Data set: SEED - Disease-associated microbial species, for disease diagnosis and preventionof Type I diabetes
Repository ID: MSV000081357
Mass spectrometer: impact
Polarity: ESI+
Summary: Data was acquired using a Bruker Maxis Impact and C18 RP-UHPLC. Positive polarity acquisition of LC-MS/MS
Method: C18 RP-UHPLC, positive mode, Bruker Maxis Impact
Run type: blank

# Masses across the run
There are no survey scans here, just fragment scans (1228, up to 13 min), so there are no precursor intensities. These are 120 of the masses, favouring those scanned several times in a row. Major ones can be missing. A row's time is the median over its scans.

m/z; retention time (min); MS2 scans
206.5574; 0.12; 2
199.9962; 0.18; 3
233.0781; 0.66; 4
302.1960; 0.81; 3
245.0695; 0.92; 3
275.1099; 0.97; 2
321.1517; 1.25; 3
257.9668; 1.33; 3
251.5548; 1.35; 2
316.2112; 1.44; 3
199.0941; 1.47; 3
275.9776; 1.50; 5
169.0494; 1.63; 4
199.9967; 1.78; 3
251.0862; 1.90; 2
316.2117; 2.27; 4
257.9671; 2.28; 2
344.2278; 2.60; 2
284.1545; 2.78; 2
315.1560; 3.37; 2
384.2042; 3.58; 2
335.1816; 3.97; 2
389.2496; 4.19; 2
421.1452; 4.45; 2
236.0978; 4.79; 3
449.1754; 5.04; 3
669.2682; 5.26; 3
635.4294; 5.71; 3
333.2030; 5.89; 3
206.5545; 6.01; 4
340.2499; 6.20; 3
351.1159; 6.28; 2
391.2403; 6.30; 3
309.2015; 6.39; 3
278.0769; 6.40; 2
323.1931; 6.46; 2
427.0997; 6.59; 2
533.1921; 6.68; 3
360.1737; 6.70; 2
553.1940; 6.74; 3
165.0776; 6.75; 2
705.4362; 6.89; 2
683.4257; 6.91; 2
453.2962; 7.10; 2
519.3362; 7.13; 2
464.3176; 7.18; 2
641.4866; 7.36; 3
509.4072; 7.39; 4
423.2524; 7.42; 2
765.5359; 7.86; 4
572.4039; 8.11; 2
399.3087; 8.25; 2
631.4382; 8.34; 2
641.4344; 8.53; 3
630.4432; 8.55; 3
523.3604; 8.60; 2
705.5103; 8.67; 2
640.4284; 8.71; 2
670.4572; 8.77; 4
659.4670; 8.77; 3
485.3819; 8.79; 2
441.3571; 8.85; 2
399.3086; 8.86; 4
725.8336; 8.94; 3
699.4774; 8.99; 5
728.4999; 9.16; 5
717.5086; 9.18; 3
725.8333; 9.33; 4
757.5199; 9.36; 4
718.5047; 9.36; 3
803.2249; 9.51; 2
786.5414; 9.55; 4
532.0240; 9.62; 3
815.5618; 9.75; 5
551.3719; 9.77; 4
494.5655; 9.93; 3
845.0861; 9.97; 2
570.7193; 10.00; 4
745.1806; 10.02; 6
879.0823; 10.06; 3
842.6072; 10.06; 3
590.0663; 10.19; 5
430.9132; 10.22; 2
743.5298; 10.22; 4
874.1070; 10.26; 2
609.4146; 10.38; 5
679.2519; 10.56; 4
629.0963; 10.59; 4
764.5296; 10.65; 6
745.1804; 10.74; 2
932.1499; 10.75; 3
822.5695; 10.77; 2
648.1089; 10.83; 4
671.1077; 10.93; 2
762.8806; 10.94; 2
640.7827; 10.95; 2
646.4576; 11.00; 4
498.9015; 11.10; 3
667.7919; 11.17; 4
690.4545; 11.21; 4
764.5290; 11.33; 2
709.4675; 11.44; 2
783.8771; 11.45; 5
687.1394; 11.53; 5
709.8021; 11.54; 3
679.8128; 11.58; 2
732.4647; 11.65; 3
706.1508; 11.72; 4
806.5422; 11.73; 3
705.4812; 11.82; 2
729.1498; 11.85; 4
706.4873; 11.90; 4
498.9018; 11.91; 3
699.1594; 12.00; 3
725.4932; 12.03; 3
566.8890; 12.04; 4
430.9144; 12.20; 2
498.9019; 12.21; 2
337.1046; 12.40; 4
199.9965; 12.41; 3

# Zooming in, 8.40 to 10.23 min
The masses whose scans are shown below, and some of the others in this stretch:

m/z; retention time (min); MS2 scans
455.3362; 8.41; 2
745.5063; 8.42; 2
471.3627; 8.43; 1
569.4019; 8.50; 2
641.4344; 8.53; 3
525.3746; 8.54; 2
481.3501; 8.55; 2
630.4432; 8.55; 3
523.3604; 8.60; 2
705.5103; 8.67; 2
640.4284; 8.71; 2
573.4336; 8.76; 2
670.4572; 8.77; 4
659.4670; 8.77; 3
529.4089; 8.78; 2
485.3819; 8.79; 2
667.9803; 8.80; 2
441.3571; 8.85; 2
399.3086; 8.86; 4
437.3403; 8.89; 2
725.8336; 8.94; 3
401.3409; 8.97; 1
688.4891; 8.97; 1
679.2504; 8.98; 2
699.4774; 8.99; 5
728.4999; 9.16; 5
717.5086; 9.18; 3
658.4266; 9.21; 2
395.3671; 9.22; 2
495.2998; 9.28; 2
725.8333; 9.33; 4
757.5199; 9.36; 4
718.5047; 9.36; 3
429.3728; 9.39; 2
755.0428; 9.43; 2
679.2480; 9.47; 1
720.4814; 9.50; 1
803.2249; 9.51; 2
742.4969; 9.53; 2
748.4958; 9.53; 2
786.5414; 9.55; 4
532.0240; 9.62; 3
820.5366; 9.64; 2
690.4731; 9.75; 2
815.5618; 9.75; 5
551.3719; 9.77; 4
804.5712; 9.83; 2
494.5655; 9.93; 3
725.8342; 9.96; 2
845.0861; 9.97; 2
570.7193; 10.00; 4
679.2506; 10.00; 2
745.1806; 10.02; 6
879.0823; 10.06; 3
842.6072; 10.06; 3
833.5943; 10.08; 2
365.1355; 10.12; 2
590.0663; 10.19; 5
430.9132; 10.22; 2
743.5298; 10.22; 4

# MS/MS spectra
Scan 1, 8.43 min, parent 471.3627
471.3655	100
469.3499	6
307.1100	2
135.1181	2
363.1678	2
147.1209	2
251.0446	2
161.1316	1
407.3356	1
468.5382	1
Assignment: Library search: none. Candidate ion formulas, none certain: C26H51N2O3S+ 0.10. Small ions: 135.1181 C10H15+.

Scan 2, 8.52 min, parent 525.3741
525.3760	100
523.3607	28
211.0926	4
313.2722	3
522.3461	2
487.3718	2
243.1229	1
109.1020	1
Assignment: Likely formula C28H54O7 ([M+Na]+, ion C28H54NaO7+).

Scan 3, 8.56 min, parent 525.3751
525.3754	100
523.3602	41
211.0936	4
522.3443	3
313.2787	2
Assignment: Likely formula C28H54O7 ([M+Na]+, ion C28H54NaO7+).

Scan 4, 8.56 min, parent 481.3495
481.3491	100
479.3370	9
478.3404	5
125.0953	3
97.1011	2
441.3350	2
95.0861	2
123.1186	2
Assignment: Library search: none. Formula: undetermined. Small ions: 123.1186 C9H15+, 97.1011 C7H13+, 95.0861 C7H11+.

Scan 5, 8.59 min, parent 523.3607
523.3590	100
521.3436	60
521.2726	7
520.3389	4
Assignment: Ion formula probably C28H52NaO7+. A better scan would help confirm this.

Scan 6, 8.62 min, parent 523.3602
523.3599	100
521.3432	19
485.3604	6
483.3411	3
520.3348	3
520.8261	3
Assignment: Ion formula probably C28H52NaO7+. A better scan would help confirm this.

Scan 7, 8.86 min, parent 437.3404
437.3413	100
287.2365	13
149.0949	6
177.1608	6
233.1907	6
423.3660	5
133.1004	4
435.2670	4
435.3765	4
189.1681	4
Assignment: Ion formula probably C30H45O2+. Estimated probability 0.61.
Annotated peaks:
  133.1004: C10H13+
  149.0949: C10H13O+
  233.1907: C16H25O+
  287.2365: C20H31O+
  437.3413: C30H45O2+ (precursor)

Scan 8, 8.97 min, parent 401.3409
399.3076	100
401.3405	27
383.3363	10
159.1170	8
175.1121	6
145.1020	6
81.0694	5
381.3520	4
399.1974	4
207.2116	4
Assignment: Ion formula probably C27H45O2+. A better scan would help confirm this. Some main peaks are unassigned, so the spectrum may be mixed.

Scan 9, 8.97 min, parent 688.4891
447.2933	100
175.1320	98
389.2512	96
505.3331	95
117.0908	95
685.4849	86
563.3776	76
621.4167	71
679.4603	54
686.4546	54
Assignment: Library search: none. Candidate ion formulas, none certain: C37H71NO8P+ 0.12.

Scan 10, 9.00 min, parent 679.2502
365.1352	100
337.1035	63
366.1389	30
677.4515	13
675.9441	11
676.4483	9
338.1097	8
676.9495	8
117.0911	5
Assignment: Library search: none. Candidate ion formulas, none certain: C40H39O10+ 0.08.

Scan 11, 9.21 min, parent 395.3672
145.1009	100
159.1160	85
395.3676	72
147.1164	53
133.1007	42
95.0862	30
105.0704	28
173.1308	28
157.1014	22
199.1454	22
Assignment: Ion formula probably C29H47+. Estimated probability 0.88. Likely class: Steroids and steroid derivatives.
Structure candidates, most likely first:
  19% Ikshusterol, CCC(CCC(C)C1CCC2C3C(O)C=C4CC(O)CCC4(C)C3CCC12C)C(C)C as [M+H-2H2O]+
  4% Stigmast-4-ene-3,6-diol, CCC(CCC(C)C1CCC2C3CC(O)C4=CC(O)CCC4(C)C3CCC12C)C(C)C as [M+H-2H2O]+
  4% CCC(CCC(C)C1CCC2C3C=CC4=CC=CCC4(C)C3CCC12C)C(C)C as [M+H]+
  73% other
Annotated peaks:
  95.0862: C7H11+
  105.0704: C8H9+
  133.1007: C10H13+
  145.1009: C11H13+
  147.1164: C11H15+
  157.1014: C12H13+
  159.1160: C12H15+
  173.1308: C13H17+
  395.3676: C29H47+ (precursor)

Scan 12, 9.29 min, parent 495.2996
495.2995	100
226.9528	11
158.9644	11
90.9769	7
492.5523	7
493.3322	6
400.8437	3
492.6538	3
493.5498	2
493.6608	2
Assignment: Composition C29H45NaO3P+; not identified further. Another ion of the same compound would help confirm this.

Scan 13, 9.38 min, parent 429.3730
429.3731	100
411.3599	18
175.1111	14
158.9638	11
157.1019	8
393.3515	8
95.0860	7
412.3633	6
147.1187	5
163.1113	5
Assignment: Tentatively CCC(CCC(C)C1CCC2C3C(=O)C=C4CC(O)CCC4(C)C3CCC12C)C(C)C or a related isomer (C29H48O2, [M+H]+). Estimated probability 0.50.
Structure candidates for C29H48O2 [M+H]+, most likely first:
  38% CCC(CCC(C)C1CCC2C3C(=O)C=C4CC(O)CCC4(C)C3CCC12C)C(C)C
  9% 6alpha-hydroxystigmast-4-en-3-one, CCC(CCC(C)C1CCC2C3CC(O)C4=CC(=O)CCC4(C)C3CCC12C)C(C)C
  8% CCC(CCC(C)C1CCC2C3C(C=O)=C4CC(O)CCC4(C)C3CCC12C)C(C)C
  4% CC(=O)C1C=C2CC(O)CCC2(C)C2CCC3(C)C(C(C)CCCC(C)C)CCC3C12
  41% other
Annotated peaks:
  95.0860: C7H11+
  147.1187: C11H15+
  157.1019: C12H13+
  163.1113: C11H15O+
  175.1111: C12H15O+
  393.3515: C29H45+ (2 H2O lost)
  411.3599: C29H47O+ (H2O lost)
  429.3731: C29H49O2+ (precursor)

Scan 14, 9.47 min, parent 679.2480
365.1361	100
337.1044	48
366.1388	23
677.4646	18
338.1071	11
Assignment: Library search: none. Candidate ion formulas, none certain: C29H43O18+ 0.17.

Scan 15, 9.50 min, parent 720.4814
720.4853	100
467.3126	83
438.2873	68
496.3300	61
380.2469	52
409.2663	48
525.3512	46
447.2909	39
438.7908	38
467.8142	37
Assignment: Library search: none. Candidate ion formulas, none certain: C37H71NO10P+ 0.15.

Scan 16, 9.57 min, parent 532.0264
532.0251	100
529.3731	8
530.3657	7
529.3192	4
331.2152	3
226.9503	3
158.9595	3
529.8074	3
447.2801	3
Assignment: Reads as inorganic or metal-containing ion. A better scan would help confirm this. Estimated probability 0.71.

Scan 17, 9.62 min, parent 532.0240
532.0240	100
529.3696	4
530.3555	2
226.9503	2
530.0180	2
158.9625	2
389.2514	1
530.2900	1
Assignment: Reads as inorganic or metal-containing ion. A better scan would help confirm this. Estimated probability 0.63.

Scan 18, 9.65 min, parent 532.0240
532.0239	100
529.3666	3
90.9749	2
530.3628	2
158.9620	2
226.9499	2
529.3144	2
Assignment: Reads as inorganic or metal-containing ion. A better scan would help confirm this. Estimated probability 0.72.

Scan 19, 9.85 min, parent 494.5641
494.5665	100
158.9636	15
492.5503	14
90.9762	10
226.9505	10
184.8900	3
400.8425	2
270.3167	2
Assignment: Reads as inorganic or metal-containing ion. Estimated probability 0.80.

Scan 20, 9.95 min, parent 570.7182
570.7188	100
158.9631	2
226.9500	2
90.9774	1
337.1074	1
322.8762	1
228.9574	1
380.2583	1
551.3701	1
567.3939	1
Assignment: Reads as inorganic or metal-containing ion. A better scan would help confirm this. Estimated probability 0.76.

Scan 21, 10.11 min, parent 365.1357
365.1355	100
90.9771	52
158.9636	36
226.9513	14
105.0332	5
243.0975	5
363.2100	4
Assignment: Ion formula probably C20H22NaO5+. A better scan would help confirm this. Some main peaks are unassigned, so the spectrum may be mixed.

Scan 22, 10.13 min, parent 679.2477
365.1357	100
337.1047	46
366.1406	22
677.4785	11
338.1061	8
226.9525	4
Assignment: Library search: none. Candidate ion formulas, none certain: C33H40N2NaO12+ 0.14.

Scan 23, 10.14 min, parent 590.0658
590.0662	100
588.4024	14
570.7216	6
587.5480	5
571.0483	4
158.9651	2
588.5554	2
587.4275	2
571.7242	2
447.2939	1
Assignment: Reads as inorganic or metal-containing ion. A better scan would help confirm this. Estimated probability 0.70.

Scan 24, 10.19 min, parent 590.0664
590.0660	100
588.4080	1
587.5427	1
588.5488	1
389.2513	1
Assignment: Reads as inorganic or metal-containing ion. A better scan would help confirm this. Estimated probability 0.72.

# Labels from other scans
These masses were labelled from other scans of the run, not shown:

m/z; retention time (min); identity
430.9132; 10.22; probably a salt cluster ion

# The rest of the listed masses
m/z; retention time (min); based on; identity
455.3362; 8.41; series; likely an ethoxylated polymer, one of a series 44.026 Da apart in neutral mass
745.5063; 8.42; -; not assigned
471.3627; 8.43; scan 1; not assigned
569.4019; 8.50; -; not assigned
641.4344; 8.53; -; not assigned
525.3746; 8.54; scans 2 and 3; probably C28H54O7 [M+Na]+
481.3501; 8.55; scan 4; not assigned
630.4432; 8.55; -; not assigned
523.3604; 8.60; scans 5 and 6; tentatively C28H52NaO7+
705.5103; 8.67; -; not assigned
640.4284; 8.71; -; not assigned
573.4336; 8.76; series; likely an ethoxylated polymer, one of a series 44.026 Da apart in neutral mass
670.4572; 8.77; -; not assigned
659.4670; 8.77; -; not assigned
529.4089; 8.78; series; likely an ethoxylated polymer, one of a series 44.026 Da apart in neutral mass
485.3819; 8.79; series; likely an ethoxylated polymer, one of a series 44.026 Da apart in neutral mass
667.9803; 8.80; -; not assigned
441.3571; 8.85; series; likely an ethoxylated polymer, one of a series 44.026 Da apart in neutral mass
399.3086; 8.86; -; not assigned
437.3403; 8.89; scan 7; tentatively C30H45O2+
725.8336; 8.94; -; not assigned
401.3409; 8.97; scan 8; tentatively C27H45O2+ (the spectrum may be mixed)
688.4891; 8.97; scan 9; not assigned
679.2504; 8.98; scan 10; not assigned
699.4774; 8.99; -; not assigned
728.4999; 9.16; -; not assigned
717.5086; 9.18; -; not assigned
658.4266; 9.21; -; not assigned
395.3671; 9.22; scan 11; tentatively C29H47+
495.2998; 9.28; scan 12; probably C29H45NaO3P+
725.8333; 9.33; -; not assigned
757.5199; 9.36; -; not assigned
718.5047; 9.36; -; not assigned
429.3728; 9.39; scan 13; tentatively CCC(CCC(C)C1CCC2C3C(=O)C=C4CC(O)CCC4(C)C3CCC12C)C(C)C or an isomer, C29H48O2 [M+H]+
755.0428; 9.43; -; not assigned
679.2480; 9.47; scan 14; not assigned
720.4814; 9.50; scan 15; not assigned
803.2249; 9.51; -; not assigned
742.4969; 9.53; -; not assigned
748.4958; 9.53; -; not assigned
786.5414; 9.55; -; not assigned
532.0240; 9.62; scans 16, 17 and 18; probably an inorganic or metal-containing ion
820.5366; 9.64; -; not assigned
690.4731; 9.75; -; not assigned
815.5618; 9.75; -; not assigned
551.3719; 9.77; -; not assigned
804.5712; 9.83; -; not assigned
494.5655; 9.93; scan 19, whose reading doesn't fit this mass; not assigned
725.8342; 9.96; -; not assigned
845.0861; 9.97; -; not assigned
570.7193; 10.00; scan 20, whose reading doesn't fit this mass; not assigned
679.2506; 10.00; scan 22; not assigned
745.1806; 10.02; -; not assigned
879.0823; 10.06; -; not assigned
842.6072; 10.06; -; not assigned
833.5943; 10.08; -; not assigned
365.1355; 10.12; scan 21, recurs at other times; tentatively C20H22NaO5+ (the spectrum may be mixed) (perhaps background, or a peak's tail)
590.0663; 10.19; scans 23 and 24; probably an inorganic or metal-containing ion
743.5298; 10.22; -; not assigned